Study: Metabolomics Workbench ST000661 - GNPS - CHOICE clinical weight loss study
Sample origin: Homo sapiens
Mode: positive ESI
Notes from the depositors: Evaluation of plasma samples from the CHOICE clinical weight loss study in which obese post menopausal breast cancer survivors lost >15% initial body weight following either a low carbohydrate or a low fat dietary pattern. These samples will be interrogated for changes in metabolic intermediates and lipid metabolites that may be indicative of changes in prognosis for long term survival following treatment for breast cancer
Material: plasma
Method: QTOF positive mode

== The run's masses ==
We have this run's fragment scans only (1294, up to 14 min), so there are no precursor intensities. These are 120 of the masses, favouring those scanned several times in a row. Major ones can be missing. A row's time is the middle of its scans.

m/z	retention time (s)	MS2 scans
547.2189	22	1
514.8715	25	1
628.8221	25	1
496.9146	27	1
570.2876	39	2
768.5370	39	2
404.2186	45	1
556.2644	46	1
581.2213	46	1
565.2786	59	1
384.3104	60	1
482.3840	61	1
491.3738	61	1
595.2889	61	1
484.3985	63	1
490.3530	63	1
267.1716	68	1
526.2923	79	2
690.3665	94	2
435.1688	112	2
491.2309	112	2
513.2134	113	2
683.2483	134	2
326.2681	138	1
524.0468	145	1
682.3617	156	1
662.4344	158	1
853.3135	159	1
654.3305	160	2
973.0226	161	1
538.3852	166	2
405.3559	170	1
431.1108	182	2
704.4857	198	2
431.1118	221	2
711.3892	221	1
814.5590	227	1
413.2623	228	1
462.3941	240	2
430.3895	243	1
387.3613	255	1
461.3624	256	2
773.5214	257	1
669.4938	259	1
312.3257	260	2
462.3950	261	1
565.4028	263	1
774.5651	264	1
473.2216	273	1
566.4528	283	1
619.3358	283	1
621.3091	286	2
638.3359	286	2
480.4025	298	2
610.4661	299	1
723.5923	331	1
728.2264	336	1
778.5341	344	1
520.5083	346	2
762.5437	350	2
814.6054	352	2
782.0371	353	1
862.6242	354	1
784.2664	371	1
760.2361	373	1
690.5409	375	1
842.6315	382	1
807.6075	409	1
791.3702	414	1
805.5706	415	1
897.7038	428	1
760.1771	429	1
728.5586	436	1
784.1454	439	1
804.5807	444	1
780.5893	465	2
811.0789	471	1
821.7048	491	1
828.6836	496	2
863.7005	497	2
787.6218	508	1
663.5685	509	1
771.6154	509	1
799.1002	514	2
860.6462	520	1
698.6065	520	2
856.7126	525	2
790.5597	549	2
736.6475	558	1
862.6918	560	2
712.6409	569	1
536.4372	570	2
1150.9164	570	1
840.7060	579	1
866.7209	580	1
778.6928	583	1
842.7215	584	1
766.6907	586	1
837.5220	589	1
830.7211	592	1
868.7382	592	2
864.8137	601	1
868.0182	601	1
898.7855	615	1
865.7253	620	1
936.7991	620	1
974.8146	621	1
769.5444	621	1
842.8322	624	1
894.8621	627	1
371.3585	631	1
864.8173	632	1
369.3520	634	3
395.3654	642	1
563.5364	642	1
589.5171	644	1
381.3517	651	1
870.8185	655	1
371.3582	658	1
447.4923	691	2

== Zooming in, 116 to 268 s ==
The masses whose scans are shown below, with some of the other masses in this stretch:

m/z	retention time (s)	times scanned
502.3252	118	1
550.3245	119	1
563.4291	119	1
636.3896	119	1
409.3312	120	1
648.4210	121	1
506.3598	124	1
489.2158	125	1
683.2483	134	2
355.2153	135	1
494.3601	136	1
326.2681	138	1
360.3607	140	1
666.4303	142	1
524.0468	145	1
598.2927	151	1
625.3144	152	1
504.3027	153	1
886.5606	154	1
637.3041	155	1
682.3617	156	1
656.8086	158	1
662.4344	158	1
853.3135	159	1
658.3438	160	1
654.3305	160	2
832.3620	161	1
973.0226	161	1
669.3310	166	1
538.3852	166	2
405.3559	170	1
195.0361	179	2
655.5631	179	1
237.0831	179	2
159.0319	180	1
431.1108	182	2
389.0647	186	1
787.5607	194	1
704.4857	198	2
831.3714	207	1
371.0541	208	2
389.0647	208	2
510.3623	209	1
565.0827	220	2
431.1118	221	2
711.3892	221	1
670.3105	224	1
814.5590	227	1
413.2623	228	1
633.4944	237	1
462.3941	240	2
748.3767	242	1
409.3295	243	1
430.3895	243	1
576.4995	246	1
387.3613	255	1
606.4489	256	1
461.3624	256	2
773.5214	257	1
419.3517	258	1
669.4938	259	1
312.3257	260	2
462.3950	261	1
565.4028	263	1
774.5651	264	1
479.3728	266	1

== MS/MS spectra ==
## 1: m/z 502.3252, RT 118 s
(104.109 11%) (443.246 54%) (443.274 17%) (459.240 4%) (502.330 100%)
The ion is C24H50NNaO6P+. A better scan would help confirm this.

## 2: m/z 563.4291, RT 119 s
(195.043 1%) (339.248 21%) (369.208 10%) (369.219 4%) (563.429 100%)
Best ion formula, uncertain: C32H60NaO6+. This ion alone may not settle the call.

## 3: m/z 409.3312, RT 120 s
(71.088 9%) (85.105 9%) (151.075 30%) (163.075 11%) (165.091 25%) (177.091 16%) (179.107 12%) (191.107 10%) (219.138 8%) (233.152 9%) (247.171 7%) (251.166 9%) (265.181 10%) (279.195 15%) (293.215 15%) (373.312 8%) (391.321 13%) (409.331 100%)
Best ion formula, uncertain: C25H45O4+. A better scan would help confirm this. (p = 0.76).
Annotated peaks:
  409.331 = C25H45O4+ (precursor)
  391.321 = C25H43O3+ (H2O lost)
  373.312 = C25H41O2+ (2 H2O lost)
  279.195 = C17H27O3+ (C8H18O lost)
  265.181 = C16H25O3+ (C9H20O lost)
  251.166 = C15H23O3+ (C10H22O lost)
  219.138 = C14H19O2+
  191.107 = C12H15O2+
  179.107 = C11H15O2+
  177.091 = C11H13O2+
  165.091 = C10H13O2+
  163.075 = C10H11O2+
  151.075 = C9H11O2+

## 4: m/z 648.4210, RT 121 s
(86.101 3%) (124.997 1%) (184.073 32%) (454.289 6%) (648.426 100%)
Best ion formula, uncertain: C33H63NO9P+.
Annotated peaks:
  648.426 = C33H63NO9P+ (precursor)
  184.073 = C5H15NO4P+

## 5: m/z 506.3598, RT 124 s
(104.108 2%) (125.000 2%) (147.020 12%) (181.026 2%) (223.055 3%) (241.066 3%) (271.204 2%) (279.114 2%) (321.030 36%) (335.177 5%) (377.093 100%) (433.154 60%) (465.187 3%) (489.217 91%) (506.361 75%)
Best ion formula, uncertain: C26H53NO6P+. Some main peaks are unassigned, so the spectrum may be mixed.

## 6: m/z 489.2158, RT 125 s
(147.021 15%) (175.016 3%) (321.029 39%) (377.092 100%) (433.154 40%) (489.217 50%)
Best ion formula, uncertain: C23H39O7P2+. This ion alone may not settle the call. (p = 0.73).
Annotated peaks:
  489.217 = C23H39O7P2+ (precursor)
  433.154 = C19H31O7P2+ (C4H8 lost)
  377.092 = C15H23O7P2+ (C8H16 lost)
  321.029 = C11H15O7P2+ (C12H24 lost)
  147.021 = C5H8O3P+

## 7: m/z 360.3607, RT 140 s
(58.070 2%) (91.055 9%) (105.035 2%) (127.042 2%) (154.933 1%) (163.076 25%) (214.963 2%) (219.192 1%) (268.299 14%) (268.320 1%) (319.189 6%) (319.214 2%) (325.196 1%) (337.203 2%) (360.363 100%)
The ion is C25H46N+.

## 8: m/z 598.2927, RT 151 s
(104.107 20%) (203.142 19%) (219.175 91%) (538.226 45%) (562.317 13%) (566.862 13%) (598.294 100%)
Neutral losses: HCl to 562.317. Small ions: 104.107 C5H14NO+. Often a marker: 104.107 (choline); isomers are possible.

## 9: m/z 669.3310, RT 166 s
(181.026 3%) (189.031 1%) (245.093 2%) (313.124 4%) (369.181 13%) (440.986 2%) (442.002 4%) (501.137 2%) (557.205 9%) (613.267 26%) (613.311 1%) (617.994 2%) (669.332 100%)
Candidate ion formulas, none certain: C41H46N2NaO5+, score 0.28.

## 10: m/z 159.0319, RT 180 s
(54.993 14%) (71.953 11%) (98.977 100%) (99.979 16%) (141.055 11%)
Likely inorganic or metal-containing ion. (p = 0.80)

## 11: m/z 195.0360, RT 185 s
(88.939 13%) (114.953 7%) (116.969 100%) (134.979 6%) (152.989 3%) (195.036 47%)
Likely inorganic or metal-containing ion. (p = 0.80)

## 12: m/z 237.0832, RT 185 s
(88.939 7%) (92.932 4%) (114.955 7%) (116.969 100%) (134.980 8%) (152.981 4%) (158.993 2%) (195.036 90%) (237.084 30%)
Likely inorganic or metal-containing ion. (p = 0.93)

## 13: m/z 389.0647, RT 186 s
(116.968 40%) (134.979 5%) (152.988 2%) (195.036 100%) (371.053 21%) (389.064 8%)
The ion at 195.036 would be the monomer if this is a proton-bound dimer.

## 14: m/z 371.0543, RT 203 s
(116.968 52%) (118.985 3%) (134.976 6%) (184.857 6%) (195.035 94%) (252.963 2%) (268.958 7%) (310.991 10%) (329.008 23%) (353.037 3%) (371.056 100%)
Likely metal adduct ion. (p = 0.78)

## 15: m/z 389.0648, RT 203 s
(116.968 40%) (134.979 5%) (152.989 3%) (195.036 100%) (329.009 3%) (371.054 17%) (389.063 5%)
The ion at 195.036 would be the monomer if this is a proton-bound dimer. Neutral losses: H2O to 371.054.

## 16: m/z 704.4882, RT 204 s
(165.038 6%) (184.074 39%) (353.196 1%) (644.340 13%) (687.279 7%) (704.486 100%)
Tentatively the lipid PS 31:0 (C37H72NO10P, [M+H-H2O]+). A better scan would help confirm this. (p = 0.67).
Annotated peaks:
  704.486 = C37H71NO9P+ (precursor)
  184.074 = C5H15NO4P+

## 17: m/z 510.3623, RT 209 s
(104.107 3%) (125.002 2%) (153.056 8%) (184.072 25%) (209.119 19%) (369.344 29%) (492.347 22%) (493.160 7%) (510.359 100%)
Neutral losses: C2H8NO4P to 369.344. Small ions: 104.107 C5H14NO+.

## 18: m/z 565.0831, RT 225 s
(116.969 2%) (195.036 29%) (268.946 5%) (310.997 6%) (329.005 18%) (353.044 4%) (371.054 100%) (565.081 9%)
Candidate ion formulas, none certain: C16H27N2O16P2+, score 0.16.

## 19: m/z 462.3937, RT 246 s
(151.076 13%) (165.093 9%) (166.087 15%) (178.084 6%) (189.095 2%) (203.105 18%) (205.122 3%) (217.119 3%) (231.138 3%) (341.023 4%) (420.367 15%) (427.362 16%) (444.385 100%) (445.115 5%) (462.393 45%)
The ion is C29H52NO3+. A better scan would help confirm this. (p = 0.94).
Annotated peaks:
  462.393 = C29H52NO3+ (precursor)
  444.385 = C29H50NO2+ (H2O lost)
  166.087 = C9H12NO2+
  151.076 = C9H11O2+

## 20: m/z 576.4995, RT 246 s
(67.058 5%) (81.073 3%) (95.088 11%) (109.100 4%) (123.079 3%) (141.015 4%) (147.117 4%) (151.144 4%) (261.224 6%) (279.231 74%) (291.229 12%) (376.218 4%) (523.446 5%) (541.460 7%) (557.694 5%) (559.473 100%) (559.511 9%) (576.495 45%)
Best ion formula, uncertain: C36H66NO4+. A better scan would help confirm this. (p = 0.83).
Annotated peaks:
  576.495 = C36H66NO4+ (precursor)
  559.473 = C36H63O4+ (NH3 lost)
  541.460 = C36H61O3+ (H2O + NH3 lost)
  279.231 = C18H31O2+
Possible structures for C36H62O4 [M+NH4]+ (probability):
  CCCCCC1C=CC2C(C=CC(CCCCCCCC(=O)O)C2CCCCCCCC(=O)O)C1CCCCC 0.07
  other 0.93

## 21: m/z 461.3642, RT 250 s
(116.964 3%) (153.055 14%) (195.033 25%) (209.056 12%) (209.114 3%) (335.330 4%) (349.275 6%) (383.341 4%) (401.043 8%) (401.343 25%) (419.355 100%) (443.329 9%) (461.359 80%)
Neutral losses: C2H2O to 419.355, C2H4O2 to 401.343. Small ions: 153.055 C8H9O3+. Candidate ion formulas, none certain: C29H49O4+, score 0.26.

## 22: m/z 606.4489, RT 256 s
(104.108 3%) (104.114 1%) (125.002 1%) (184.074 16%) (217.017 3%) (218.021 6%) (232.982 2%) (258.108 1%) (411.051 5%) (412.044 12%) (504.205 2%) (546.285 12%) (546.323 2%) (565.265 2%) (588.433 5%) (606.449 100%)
Lipid: LPC 24:1 (C32H64NO7P, [M+H]+).
Annotated peaks:
  606.449 = C32H65NO7P+ (precursor)
  218.021 = C7H9NO5P+
  184.074 = C5H15NO4P+

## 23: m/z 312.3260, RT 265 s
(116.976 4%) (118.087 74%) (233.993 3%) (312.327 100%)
Best ion formula, uncertain: C20H42NO+.

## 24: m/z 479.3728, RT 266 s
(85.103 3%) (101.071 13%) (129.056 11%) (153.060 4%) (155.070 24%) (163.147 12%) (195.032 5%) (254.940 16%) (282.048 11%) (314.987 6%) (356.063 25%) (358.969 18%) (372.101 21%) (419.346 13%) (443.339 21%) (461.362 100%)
Neutral losses: H2O to 461.362. Small ions: 101.071 C4H9N2O+.

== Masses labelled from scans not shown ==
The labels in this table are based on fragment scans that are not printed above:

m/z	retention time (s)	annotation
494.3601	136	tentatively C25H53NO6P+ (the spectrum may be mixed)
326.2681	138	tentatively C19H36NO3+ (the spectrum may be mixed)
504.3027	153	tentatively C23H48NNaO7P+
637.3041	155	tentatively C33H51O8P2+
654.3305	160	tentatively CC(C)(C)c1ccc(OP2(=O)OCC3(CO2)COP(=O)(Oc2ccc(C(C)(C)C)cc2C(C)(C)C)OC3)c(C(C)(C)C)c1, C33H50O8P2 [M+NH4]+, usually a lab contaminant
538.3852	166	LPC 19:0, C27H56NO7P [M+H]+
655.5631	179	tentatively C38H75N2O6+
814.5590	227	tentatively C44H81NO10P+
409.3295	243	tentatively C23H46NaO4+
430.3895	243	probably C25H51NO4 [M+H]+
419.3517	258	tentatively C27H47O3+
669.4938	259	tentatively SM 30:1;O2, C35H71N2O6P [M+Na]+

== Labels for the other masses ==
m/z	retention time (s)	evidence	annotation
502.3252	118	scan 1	probably C24H50NNaO6P+
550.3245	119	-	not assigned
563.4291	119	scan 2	tentatively C32H60NaO6+
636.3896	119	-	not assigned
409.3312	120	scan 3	tentatively C25H45O4+
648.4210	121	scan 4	tentatively C33H63NO9P+
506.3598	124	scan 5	tentatively C26H53NO6P+ (the spectrum may be mixed)
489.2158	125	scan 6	tentatively C23H39O7P2+
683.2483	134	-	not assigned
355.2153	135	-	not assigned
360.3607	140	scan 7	probably C25H46N+
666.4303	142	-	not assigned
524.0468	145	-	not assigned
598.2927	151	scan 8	not assigned
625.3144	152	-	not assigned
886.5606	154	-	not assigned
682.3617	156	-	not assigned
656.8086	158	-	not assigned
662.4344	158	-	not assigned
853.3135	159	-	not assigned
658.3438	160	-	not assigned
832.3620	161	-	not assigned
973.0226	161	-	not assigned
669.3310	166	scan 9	not assigned
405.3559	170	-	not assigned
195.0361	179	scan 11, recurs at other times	probably an inorganic or metal-containing ion (perhaps background, or a peak's tail)
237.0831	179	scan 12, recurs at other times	probably an inorganic or metal-containing ion (perhaps background, or a peak's tail)
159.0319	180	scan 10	probably an inorganic or metal-containing ion
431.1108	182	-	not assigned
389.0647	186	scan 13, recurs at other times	not assigned (perhaps background, or a peak's tail)
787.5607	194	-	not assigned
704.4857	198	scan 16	tentatively PS 31:0, C37H72NO10P [M+H-H2O]+
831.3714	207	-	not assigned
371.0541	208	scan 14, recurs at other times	probably a metal adduct ion (perhaps background, or a peak's tail)
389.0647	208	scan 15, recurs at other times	not assigned (perhaps background, or a peak's tail)
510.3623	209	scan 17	not assigned
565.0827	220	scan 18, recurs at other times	not assigned (perhaps background, or a peak's tail)
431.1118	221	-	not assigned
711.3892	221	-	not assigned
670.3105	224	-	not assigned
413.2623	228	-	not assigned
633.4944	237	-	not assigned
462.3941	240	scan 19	probably C29H52NO3+
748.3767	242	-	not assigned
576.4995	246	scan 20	tentatively C36H66NO4+
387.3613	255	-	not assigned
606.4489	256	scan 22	LPC 24:1, C32H64NO7P [M+H]+
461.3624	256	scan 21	not assigned
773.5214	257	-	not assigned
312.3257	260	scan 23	tentatively C20H42NO+
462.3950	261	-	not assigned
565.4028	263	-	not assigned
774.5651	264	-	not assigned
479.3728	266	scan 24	not assigned